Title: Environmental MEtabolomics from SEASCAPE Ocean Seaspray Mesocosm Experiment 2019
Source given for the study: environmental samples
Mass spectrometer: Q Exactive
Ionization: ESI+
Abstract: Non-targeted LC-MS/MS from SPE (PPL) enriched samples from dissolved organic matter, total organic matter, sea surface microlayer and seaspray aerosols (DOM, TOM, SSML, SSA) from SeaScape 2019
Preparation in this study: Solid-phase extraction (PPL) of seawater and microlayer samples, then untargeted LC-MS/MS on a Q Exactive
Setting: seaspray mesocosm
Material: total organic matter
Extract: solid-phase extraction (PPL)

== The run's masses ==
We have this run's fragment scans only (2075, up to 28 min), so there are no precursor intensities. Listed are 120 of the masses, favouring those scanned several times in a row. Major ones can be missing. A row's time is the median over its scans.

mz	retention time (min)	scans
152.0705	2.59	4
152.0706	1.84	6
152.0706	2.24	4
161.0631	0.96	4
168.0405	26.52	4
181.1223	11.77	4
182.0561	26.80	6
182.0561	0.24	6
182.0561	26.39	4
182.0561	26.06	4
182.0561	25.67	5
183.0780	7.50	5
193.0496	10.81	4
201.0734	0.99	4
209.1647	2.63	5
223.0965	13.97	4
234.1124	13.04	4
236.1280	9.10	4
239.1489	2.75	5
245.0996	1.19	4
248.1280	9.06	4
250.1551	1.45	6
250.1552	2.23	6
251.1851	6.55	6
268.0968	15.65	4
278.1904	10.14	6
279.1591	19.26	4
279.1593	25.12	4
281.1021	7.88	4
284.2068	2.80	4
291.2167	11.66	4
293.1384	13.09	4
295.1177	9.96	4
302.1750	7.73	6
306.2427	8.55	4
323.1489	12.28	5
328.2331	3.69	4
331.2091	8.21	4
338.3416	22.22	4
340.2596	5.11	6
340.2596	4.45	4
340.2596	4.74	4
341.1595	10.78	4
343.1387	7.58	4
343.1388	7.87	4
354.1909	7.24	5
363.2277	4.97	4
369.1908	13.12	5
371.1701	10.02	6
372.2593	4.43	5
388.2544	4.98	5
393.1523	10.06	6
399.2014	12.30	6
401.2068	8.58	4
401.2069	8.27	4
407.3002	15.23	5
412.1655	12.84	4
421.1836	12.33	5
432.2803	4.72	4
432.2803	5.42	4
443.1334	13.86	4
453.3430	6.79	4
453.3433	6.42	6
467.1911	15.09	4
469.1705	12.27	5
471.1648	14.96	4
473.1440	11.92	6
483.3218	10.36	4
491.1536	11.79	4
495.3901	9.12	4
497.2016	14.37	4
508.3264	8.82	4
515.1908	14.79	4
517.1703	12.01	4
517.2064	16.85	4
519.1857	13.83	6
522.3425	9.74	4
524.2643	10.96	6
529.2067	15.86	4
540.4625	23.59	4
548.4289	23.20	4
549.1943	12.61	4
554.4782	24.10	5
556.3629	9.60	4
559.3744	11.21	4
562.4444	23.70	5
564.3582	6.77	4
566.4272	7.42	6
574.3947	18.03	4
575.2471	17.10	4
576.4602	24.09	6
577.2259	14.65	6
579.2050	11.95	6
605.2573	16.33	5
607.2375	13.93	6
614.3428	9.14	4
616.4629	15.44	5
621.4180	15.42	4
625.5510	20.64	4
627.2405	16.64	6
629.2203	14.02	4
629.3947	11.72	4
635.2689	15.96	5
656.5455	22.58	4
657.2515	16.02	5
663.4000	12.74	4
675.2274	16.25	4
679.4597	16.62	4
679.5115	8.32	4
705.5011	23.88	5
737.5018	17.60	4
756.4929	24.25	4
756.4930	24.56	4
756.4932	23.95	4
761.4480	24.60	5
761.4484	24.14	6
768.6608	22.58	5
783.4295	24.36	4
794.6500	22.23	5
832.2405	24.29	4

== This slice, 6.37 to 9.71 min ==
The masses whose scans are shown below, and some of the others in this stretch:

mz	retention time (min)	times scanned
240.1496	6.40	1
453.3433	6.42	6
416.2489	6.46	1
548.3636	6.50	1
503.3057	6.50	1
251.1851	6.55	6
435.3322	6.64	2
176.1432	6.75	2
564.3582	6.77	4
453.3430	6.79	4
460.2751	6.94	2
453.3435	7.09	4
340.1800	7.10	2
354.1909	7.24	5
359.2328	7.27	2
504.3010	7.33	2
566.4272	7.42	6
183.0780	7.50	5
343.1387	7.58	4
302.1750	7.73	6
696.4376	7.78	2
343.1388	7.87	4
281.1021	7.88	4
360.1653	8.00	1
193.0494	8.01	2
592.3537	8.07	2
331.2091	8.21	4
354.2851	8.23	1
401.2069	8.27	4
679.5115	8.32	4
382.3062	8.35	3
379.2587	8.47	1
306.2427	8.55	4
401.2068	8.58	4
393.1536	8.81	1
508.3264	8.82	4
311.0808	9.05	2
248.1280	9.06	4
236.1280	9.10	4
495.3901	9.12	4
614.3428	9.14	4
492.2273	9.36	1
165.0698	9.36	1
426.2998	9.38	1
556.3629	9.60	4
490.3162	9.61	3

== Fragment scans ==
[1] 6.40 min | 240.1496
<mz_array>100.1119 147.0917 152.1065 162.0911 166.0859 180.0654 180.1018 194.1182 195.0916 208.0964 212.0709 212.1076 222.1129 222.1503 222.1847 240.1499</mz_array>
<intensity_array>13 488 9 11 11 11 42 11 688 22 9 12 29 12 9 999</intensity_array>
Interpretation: Likely formula C15H17N3 ([M+H]+, ion C15H18N3+). Estimated probability 0.95.
Peak formulas, by exact mass:
147.0917: C9H11N2+ (C6H7N lost)
195.0916: C13H11N2+ (C2H7N lost)
240.1499: C15H18N3+ precursor
Candidates for C15H17N3 [M+H]+, with the chance of each:
1,1-dimethyl-2,3-diphenylguanidine, CN(C)C(=Nc1ccccc1)Nc1ccccc1: 43%
other: 57%

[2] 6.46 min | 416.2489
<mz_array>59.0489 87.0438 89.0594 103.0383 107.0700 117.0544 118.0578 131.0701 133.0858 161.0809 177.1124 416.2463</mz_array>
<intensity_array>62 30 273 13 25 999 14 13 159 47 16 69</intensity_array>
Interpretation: Likely COC(=O)COCCOCCOCCOCCOCCOCCOCCO (C17H34O10, [M+NH4]+). Estimated probability 0.70. Likely class: Carboxylic acids and derivatives.
Peak formulas, by exact mass:
59.0489: C3H7O+
89.0594: C4H9O2+
117.0544: C5H9O3+
133.0858: C6H13O3+
161.0809: C7H13O4+
416.2463: C17H38NO10+ precursor
Candidates for C17H34O10 [M+NH4]+, with the chance of each:
COC(=O)COCCOCCOCCOCCOCCOCCOCCO: 70%
O=C(O)CCOCCOCCOCCOCCOCCOCCOCCO: 4%
other: 26%

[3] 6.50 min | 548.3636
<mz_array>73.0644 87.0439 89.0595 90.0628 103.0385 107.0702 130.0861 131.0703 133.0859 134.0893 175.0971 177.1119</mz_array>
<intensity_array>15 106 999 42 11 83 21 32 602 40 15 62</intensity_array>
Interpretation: Likely formula C24H50O12 ([M+NH4]+, ion C24H54NO12+). Estimated probability 0.94. Likely class: Organooxygen compounds.
Peak formulas, by exact mass:
87.0439: C4H7O2+
89.0595: C4H9O2+
107.0702: C4H11O3+
133.0859: C6H13O3+
177.1119: C8H17O4+
Candidates for C24H50O12 [M+NH4]+, with the chance of each:
CCOCCOCCOCCOCCOCCOCCOCCOCCOCCOCCOCCO (in silico): 13%
other: 87%

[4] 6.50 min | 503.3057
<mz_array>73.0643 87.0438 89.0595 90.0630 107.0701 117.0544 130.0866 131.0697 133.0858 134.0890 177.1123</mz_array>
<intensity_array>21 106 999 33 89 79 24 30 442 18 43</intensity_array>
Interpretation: [M+H]+ of undecaethylene glycol (C22H46O12); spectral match. OCCOCCOCCOCCOCCOCCOCCOCCOCCOCCOCCO. Class: Organic oxygen compounds > Organooxygen compounds.
Peak formulas, by exact mass:
87.0438: C4H7O2+
89.0595: C4H9O2+
107.0701: C4H11O3+
131.0697: C6H11O3+
133.0858: C6H13O3+
177.1123: C8H17O4+

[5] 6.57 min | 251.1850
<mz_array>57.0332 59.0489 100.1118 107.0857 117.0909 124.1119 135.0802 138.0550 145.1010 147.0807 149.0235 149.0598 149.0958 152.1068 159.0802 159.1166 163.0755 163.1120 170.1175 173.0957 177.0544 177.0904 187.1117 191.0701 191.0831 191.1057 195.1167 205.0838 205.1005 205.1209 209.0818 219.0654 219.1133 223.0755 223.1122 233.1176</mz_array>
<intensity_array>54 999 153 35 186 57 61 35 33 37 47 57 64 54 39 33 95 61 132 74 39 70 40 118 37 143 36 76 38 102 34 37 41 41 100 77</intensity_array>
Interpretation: [M+H]+ of C12H26O5; best candidate, uncertain: Tetrapropylene glycol, CC(O)COC(C)COC(C)COC(C)CO. Estimated probability 0.68. Likely class: Organooxygen compounds.
Peak formulas, by exact mass:
57.0332: C3H5O+
59.0489: C3H7O+
117.0909: C6H13O2+
135.0802: C9H11O+
149.0958: C10H13O+
163.1120: C11H15O+
Candidates for C12H26O5 [M+H]+, with the chance of each:
Tetrapropylene glycol, CC(O)COC(C)COC(C)COC(C)CO: 68%
other: 32%

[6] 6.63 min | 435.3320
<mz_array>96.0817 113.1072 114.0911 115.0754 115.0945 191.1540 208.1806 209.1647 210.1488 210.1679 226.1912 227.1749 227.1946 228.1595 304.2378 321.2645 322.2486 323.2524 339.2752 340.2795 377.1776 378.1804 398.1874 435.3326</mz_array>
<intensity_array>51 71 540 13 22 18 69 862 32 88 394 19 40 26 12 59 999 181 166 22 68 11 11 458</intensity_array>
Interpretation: Best ion formula, uncertain: C24H43N4O3+. Estimated probability 0.57.
Peak formulas, by exact mass:
113.1072: C6H13N2+
114.0911: C6H12NO+
208.1806: C12H22N3+
209.1647: C12H21N2O+
226.1912: C12H24N3O+
321.2645: C18H33N4O+
322.2486: C18H32N3O2+
339.2752: C18H35N4O2+ (C6H8O lost)
435.3326: C24H43N4O3+ precursor

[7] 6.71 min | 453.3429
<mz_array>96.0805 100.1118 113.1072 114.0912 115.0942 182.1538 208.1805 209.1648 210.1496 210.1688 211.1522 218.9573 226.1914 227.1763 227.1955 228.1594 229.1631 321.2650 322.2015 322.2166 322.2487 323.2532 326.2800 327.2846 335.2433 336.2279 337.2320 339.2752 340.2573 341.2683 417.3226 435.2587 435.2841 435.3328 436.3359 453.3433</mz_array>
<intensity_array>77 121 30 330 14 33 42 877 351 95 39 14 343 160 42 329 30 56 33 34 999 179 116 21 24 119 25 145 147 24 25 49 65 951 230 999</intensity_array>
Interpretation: The ion is C24H45N4O4+. Estimated probability 0.98.
Peak formulas, by exact mass:
96.0805: C6H10N+
100.1118: C6H14N+
114.0912: C6H12NO+
208.1805: C12H22N3+
209.1648: C12H21N2O+
210.1496: C12H20NO2+
226.1914: C12H24N3O+
227.1763: C12H23N2O2+
228.1594: C12H22NO3+
321.2650: C18H33N4O+
322.2487: C18H32N3O2+
326.2800: C18H36N3O2+
336.2279: C18H30N3O3+
339.2752: C18H35N4O2+
435.3328: C24H43N4O3+ (H2O lost)
453.3433: C24H45N4O4+ precursor

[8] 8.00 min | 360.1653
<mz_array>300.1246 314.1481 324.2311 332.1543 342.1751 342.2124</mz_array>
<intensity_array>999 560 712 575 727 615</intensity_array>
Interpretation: The ion is C16H26NO8+. This ion alone may not settle the call.

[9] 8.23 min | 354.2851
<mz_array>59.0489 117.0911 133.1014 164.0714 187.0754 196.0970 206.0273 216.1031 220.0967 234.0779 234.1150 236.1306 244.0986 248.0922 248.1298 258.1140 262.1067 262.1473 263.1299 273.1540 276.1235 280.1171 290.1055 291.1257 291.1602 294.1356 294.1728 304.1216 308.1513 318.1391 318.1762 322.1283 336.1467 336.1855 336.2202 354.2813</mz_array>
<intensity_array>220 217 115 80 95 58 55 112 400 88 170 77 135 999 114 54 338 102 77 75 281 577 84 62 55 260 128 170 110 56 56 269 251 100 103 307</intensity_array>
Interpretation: Likely formula C17H36O6 ([M+NH4]+, ion C17H40NO6+). Some main peaks are unassigned, so the spectrum may be mixed.

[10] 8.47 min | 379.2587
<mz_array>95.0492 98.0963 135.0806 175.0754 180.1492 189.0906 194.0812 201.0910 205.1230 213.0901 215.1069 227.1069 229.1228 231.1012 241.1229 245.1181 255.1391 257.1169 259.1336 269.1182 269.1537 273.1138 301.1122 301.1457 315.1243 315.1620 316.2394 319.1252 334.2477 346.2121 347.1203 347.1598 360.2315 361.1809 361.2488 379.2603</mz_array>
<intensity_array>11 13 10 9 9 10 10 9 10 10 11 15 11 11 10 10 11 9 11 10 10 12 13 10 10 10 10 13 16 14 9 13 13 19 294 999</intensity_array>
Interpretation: The ion is C21H35N2O4+. This scan alone may not settle the call. Estimated probability 0.97.
Peak formulas, by exact mass:
98.0963: C6H12N+
361.2488: C21H33N2O3+ (H2O lost)
379.2603: C21H35N2O4+ precursor

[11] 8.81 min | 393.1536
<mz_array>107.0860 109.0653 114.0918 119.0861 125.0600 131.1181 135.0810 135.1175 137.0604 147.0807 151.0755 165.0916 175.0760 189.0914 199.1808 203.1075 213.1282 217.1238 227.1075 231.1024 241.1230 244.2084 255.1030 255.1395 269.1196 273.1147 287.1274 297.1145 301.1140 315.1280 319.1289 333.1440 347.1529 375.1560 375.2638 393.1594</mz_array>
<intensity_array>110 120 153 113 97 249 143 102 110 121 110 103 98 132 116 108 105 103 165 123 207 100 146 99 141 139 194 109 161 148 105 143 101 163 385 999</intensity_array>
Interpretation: Best ion formula, uncertain: C20H25O8+. This scan alone may not settle the call.

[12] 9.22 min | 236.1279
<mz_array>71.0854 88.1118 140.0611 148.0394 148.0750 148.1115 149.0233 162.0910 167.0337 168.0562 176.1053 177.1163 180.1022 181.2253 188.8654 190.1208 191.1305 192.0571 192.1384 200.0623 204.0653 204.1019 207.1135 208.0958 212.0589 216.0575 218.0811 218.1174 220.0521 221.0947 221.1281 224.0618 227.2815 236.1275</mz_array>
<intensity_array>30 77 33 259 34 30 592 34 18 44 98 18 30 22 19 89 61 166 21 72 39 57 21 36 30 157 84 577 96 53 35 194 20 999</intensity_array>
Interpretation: Likely formula C13H17NO3 ([M+H]+, ion C13H18NO3+). Estimated probability 0.90. Likely class: Benzene and substituted derivatives.
Peak formulas, by exact mass:
71.0854: C5H11+
88.1118: C5H14N+
148.0394: C8H6NO2+ (C5H12O lost)
148.0750: C9H10NO+ (C4H8O2 lost)
148.1115: C10H14N+ (C3H4O3 lost)
149.0233: C8H5O3+ (C5H13N lost)
162.0910: C10H12NO+ (C3H6O2 lost)
180.1022: C10H14NO2+ (C3H4O lost)
191.1305: C12H17NO+•
204.1019: C12H14NO2+ (CH4O lost)
208.0958: C11H14NO3+ (C2H4 lost)
218.1174: C13H16NO2+ (H2O lost)
236.1275: C13H18NO3+ precursor
Candidates for C13H17NO3 [M+H]+, with the chance of each:
2-(2-methylbutylcarbamoyl)benzoic acid, CCC(C)CNC(=O)c1ccccc1C(=O)O: 18%
2-(3-methylbutylcarbamoyl)benzoic acid, CC(C)CCNC(=O)c1ccccc1C(=O)O: 5%
other: 77%

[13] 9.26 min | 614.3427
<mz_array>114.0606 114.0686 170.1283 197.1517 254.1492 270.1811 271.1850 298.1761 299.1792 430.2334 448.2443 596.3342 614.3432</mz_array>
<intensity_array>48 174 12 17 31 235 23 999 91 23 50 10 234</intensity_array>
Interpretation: Formula candidates: C33H48N3O8+ 0.14.

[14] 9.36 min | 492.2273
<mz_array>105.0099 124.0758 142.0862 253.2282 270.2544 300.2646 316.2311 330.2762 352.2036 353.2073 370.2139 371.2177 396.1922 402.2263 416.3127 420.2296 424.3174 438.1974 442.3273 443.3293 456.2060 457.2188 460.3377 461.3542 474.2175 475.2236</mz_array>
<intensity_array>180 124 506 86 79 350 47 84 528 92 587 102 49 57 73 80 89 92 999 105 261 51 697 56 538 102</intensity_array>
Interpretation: Neutral losses: H2O to 474.2175, 2 H2O to 456.2060. Fragments with one fitting formula: 142.0862 C7H12NO2+, 124.0758 C7H10NO+.

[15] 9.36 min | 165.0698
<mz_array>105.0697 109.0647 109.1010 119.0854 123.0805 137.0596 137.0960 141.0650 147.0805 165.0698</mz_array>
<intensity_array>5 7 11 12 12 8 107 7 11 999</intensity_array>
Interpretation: Unassigned.

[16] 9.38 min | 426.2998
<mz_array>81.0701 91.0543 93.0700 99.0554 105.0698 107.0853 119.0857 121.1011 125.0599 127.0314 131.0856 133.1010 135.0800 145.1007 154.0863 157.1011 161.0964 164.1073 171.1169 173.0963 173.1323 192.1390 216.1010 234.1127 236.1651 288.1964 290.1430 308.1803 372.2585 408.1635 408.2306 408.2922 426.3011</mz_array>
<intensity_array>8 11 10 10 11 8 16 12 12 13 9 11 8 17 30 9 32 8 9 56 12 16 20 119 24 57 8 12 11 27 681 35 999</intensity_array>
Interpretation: Best ion formula, uncertain: C27H40NO3+. This scan alone may not settle the call.

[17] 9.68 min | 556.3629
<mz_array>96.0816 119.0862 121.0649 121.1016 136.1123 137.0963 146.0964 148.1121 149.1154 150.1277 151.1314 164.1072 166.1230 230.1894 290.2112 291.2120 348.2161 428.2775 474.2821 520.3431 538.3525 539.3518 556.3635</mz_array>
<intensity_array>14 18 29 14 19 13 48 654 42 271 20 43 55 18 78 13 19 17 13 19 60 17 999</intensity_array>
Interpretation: Formula only (level 4): ion C33H50NO6+; adduct uncertain.
Peak formulas, by exact mass:
121.0649: C8H9O+
146.0964: C10H12N+
148.1121: C10H14N+
150.1277: C10H16N+
164.1072: C10H14NO+
166.1230: C10H16NO+
290.2112: C18H28NO2+
538.3525: C33H48NO5+ (H2O lost)
556.3635: C33H50NO6+ precursor

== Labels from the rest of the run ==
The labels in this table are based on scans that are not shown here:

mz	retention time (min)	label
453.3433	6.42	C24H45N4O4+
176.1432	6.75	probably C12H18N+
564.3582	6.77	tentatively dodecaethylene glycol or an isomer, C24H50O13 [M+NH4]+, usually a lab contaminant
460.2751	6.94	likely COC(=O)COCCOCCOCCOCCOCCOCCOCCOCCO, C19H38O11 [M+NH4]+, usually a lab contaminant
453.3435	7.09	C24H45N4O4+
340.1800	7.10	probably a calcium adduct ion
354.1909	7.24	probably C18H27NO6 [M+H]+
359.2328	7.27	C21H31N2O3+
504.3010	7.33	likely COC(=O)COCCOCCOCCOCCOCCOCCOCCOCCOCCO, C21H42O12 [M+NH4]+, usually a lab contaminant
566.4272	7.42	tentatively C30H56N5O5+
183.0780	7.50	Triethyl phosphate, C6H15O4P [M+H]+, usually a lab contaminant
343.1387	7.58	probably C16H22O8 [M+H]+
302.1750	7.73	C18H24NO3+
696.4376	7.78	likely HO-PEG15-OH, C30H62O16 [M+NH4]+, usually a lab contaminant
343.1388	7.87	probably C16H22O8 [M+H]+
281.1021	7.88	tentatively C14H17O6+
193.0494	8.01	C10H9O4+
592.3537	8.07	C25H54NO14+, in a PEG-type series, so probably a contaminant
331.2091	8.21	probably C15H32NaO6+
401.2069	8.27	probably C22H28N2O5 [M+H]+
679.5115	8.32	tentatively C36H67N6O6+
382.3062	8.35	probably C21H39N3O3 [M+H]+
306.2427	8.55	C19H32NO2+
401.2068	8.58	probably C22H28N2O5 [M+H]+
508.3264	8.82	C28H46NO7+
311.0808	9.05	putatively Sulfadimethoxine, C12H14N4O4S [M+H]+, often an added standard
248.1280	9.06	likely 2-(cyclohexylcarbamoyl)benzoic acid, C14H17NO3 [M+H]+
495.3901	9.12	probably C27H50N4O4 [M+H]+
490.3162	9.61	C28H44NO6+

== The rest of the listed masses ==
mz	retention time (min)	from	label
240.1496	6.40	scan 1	probably C15H17N3 [M+H]+
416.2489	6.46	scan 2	likely COC(=O)COCCOCCOCCOCCOCCOCCOCCO, C17H34O10 [M+NH4]+, usually a lab contaminant
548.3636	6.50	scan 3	probably C24H50O12 [M+NH4]+, in a PEG-type series, so probably a contaminant
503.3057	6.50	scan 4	putatively undecaethylene glycol, C22H46O12 [M+H]+, usually a lab contaminant
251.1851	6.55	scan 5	tentatively Tetrapropylene glycol, C12H26O5 [M+H]+, usually a lab contaminant
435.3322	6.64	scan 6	tentatively C24H43N4O3+
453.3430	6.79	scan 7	C24H45N4O4+
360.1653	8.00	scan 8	probably C16H26NO8+
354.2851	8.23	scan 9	probably C17H36O6 [M+NH4]+ (the spectrum may be mixed)
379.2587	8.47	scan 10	probably C21H35N2O4+
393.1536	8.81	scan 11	tentatively C20H25O8+
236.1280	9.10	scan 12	probably C13H17NO3 [M+H]+
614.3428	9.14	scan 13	unknown
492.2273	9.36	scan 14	unknown
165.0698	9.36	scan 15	unknown
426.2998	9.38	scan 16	tentatively C27H40NO3+
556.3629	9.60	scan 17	C33H50NO6+